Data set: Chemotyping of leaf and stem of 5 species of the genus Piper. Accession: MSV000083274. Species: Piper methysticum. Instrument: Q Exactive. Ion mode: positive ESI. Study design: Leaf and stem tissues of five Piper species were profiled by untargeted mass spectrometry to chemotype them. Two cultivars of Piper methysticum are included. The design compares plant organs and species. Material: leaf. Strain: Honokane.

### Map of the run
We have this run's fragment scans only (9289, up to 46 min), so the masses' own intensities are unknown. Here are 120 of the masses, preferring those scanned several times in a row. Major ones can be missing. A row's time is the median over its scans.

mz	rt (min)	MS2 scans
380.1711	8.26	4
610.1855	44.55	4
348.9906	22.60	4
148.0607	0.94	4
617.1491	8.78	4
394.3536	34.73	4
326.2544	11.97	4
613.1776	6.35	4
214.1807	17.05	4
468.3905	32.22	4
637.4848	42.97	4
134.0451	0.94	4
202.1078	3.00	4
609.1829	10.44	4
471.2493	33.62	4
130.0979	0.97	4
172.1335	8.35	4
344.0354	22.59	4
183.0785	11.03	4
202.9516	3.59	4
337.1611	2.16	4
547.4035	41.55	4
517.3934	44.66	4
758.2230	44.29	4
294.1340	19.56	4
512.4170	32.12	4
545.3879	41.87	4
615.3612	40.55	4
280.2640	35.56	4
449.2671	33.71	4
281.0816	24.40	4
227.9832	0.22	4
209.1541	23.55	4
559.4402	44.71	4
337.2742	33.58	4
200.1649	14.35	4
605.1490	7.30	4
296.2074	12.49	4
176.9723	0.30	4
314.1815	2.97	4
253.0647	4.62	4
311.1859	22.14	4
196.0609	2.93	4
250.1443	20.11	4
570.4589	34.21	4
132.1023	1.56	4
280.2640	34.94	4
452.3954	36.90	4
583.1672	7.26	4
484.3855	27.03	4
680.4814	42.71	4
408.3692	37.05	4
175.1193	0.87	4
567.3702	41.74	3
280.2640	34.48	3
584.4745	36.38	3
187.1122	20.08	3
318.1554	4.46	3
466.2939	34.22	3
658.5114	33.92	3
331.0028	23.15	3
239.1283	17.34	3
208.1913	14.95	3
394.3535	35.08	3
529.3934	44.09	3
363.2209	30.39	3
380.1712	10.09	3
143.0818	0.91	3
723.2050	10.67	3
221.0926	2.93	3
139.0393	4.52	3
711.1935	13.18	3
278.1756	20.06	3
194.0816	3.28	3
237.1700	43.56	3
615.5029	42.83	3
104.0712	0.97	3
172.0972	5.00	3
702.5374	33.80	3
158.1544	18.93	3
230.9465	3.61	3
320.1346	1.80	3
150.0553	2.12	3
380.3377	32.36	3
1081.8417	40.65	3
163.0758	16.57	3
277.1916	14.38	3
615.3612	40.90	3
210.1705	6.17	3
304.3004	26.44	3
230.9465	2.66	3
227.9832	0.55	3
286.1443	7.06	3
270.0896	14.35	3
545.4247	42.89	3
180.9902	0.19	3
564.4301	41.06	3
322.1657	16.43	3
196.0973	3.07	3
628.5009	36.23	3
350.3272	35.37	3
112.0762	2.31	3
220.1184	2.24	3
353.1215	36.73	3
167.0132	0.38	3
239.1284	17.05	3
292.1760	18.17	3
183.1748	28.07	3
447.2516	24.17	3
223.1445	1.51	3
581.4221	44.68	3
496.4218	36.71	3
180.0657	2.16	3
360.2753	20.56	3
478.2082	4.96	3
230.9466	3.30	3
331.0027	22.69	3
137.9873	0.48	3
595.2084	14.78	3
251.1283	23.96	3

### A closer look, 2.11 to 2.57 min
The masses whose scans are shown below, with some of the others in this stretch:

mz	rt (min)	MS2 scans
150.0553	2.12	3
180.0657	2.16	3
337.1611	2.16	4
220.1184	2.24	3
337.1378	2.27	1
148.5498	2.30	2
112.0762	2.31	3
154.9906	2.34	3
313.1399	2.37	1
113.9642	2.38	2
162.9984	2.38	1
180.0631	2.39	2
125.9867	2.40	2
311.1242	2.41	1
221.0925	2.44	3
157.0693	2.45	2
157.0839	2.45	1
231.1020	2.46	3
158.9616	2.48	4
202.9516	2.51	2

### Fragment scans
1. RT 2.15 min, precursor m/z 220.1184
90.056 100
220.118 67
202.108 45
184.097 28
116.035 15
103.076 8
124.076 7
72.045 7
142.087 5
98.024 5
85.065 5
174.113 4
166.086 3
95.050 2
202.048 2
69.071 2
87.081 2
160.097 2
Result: Neutral formula C9H17NO5 ([M+H]+); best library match pantothenic acid, SMILES CC(C)(CO)C(O)C(=O)NCCC(=O)O.
Peaks:
- 69.071: C5H9+
- 72.045: C3H6NO+
- 85.065: C5H9O+
- 87.081: C5H11O+
- 90.056: C3H8NO2+
- 95.050: C6H7O+
- 98.024: C4H4NO2+
- 103.076: C5H11O2+ from *C(O)C(C)(C)CO
- 116.035: C4H6NO3+ from *C(=O)NCCC(=O)O
- 124.076: C7H10NO+
- 142.087: C7H12NO2+ (C2H6O3 lost)
- 160.097: C7H14NO3+ from *CNC(=O)C(O)C(C)(C)CO
- 166.086: C9H12NO2+ (3 H2O lost)
- 174.113: C8H16NO3+ (CH2O2 lost)
- 184.097: C9H14NO3+ (2 H2O lost)
- 202.108: C9H16NO4+ (H2O lost)
- 220.118: precursor

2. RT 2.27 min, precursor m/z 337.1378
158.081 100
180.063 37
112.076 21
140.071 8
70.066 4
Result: Tentatively N-acetylproline, CC(=O)N1CCCC1C(=O)O (C7H11NO3, [2M+Na]+). Another ion of the same compound would help confirm this. Estimated probability 0.59.
Peaks:
- 70.066: C4H8N+
- 112.076: C6H10NO+
- 140.071: C7H10NO2+
- 158.081: C7H12NO3+
- 180.063: C7H11NNaO3+

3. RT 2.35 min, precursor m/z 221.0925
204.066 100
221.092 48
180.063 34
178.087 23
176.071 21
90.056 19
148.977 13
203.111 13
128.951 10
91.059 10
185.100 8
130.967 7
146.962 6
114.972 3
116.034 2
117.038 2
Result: The ion is C11H13N2O3+. Estimated probability 0.99.
Peaks:
- 90.056: C3H8NO2+
- 176.071: C10H10NO2+ (CH3NO lost)
- 178.087: C10H12NO2+ (HNCO lost)
- 204.066: C11H10NO3+ (NH3 lost)
- 221.092: precursor

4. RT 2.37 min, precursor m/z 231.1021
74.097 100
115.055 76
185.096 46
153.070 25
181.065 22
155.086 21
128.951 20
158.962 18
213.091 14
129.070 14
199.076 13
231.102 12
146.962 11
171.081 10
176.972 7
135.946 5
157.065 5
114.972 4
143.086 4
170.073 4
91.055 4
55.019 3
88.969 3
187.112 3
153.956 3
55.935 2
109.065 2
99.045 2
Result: Tentatively Kawain, COC1=CC(=O)OC(C=Cc2ccccc2)C1 (C14H14O3, [M+H]+). Estimated probability 0.52.
Peaks:
- 115.055: C9H7+
- 129.070: C10H9+
- 143.086: C11H11+ (C3H4O3 lost)
- 153.070: C12H9+ (C2H6O3 lost)
- 155.086: C12H11+ (C2H4O3 lost)
- 157.065: C11H9O+ (C3H6O2 lost)
- 171.081: C12H11O+ (C2H4O2 lost)
- 181.065: C13H9O+
- 185.096: C13H13O+ (CH2O2 lost)
- 199.076: C13H11O2+ (CH4O lost)
- 213.091: C14H13O2+ (H2O lost)
- 231.102: precursor
Possible structures for C14H14O3 [M+H]+ (probability):
- 52% Kawain, COC1=CC(=O)OC(C=Cc2ccccc2)C1
- 7% 3-(methoxymethylidene)-5-[(E)-2-phenylethenyl]oxolan-2-one, COC=C1CC(C=Cc2ccccc2)OC1=O
- 41% not listed

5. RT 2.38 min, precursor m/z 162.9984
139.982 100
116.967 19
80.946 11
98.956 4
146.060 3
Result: Likely inorganic or metal-containing ion. Estimated probability 0.80.

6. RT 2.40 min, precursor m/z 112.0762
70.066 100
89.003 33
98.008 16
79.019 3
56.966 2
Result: The ion is C6H10NO+. May be an in-source fragment. Estimated probability 0.98.
Peaks:
- 70.066: C4H8N+ (C2H2O lost)

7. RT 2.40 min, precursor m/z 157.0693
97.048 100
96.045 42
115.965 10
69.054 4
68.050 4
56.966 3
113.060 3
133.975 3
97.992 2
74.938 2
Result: Mass differences fit C2H4O2 to 97.048.

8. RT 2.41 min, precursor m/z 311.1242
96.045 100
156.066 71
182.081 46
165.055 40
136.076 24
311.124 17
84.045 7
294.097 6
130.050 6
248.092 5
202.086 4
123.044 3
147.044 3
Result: The ion is C14H19N2O6+. Estimated probability 1.00. Likely class: Carboxylic acids and derivatives.
Peaks:
- 84.045: C4H6NO+
- 96.045: C5H6NO+
- 130.050: C5H8NO3+
- 136.076: C8H10NO+
- 156.066: C7H10NO3+
- 165.055: C9H9O3+
- 182.081: C9H12NO3+
- 248.092: C13H14NO4+ (CH5NO2 lost)
- 294.097: C14H16NO6+ (NH3 lost)
- 311.124: precursor

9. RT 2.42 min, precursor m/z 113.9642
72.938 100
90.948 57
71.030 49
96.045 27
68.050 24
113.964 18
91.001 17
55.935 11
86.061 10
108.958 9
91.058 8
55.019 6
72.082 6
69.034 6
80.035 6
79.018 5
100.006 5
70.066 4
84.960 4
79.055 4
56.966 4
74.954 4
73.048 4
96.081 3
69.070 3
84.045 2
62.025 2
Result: Probably not a sample metabolite as such: iron adduct ion, FeC2H4NO+. Estimated probability 0.97.

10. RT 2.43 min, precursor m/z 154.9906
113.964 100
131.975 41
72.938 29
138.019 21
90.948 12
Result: Likely inorganic or metal-containing ion. Estimated probability 0.80.

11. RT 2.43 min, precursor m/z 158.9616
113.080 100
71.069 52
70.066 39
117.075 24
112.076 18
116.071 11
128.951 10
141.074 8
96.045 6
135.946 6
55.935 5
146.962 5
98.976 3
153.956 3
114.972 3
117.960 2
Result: Likely salt cluster ion. A better scan would help confirm this. Estimated probability 0.78.

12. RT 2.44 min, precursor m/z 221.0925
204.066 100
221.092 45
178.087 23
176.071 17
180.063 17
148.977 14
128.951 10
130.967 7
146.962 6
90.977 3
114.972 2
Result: Ion C11H13N2O3+, likely [M+H]+ of C11H12N2O3; structure open. Estimated probability 0.83.
Peaks:
- 176.071: C10H10NO2+ (CH3NO lost)
- 178.087: C10H12NO2+ (HNCO lost)
- 204.066: C11H10NO3+ (NH3 lost)
- 221.092: precursor

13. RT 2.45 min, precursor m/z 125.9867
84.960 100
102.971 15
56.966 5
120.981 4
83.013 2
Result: Probably not a sample metabolite as such: calcium adduct ion, CaC3H4NO2+. Estimated probability 0.65.

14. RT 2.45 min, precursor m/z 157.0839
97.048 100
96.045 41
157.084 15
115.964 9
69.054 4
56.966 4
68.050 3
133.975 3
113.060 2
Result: The ion is C6H14NaO3+. Another ion of the same compound would help confirm this. Much of the strong signal is not assigned to this ion.

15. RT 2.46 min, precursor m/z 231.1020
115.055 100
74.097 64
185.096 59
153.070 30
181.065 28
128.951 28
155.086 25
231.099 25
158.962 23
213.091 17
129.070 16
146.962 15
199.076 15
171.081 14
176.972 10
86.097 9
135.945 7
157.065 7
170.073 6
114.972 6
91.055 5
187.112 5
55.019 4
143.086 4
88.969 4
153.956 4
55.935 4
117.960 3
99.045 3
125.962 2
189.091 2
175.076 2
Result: Tentatively Kawain, COC1=CC(=O)OC(C=Cc2ccccc2)C1 (C14H14O3, [M+H]+). Estimated probability 0.53.
Peaks:
- 55.019: C3H3O+
- 91.055: C7H7+
- 115.055: C9H7+
- 129.070: C10H9+
- 143.086: C11H11+ (C3H4O3 lost)
- 153.070: C12H9+ (C2H6O3 lost)
- 155.086: C12H11+ (C2H4O3 lost)
- 157.065: C11H9O+ (C3H6O2 lost)
- 171.081: C12H11O+ (C2H4O2 lost)
- 181.065: C13H9O+
- 185.096: C13H13O+ (CH2O2 lost)
- 187.112: C13H15O+ (CO2 lost)
- 199.076: C13H11O2+ (CH4O lost)
- 213.091: C14H13O2+ (H2O lost)
Possible structures for C14H14O3 [M+H]+ (probability):
- 53% Kawain, COC1=CC(=O)OC(C=Cc2ccccc2)C1
- 7% 3-(methoxymethylidene)-5-[(E)-2-phenylethenyl]oxolan-2-one, COC=C1CC(C=Cc2ccccc2)OC1=O
- 40% not listed

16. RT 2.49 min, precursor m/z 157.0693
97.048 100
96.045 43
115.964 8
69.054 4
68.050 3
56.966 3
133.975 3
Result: Mass differences fit C2H4O2 to 97.048.

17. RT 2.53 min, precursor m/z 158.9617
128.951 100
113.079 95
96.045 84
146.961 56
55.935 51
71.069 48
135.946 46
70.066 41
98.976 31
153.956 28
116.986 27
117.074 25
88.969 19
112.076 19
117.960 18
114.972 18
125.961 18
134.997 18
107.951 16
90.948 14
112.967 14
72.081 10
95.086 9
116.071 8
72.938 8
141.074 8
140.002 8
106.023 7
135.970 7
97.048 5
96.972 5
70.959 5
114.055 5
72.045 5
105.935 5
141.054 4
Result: Likely salt cluster ion. A better scan would help confirm this. Estimated probability 0.78.

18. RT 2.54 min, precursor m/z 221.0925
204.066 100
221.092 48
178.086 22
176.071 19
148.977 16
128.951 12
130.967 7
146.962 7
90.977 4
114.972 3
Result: Ion C11H13N2O3+, likely [M+H]+ of C11H12N2O3; structure open. Estimated probability 0.83.
Peaks:
- 176.071: C10H10NO2+ (CH3NO lost)
- 178.086: C10H12NO2+ (HNCO lost)
- 204.066: C11H10NO3+ (NH3 lost)
- 221.092: precursor

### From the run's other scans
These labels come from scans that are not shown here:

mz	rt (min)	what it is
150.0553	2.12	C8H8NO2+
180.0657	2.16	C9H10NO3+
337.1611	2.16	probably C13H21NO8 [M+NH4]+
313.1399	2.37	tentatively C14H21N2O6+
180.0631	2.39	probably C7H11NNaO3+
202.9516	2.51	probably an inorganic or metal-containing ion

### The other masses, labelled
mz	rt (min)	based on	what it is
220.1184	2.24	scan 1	putatively pantothenic acid, C9H17NO5 [M+H]+
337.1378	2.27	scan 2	tentatively N-acetylproline, C7H11NO3 [2M+Na]+
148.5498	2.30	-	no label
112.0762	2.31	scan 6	probably C6H10NO+
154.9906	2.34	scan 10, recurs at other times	probably an inorganic or metal-containing ion (perhaps background, or a peak's tail)
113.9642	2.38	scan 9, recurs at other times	probably an iron adduct ion (perhaps background, or a peak's tail)
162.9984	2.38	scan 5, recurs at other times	probably an inorganic or metal-containing ion (perhaps background, or a peak's tail)
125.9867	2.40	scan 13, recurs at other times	probably a calcium adduct ion (perhaps background, or a peak's tail)
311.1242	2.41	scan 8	C14H19N2O6+
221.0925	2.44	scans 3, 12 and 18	probably C11H12N2O3 [M+H]+
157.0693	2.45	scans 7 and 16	no label
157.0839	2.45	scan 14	probably C6H14NaO3+ (the spectrum may be mixed)
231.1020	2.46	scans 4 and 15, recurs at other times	tentatively Kawain, C14H14O3 [M+H]+ (perhaps background, or a peak's tail)
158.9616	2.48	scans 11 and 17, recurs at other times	probably a salt cluster ion (perhaps background, or a peak's tail)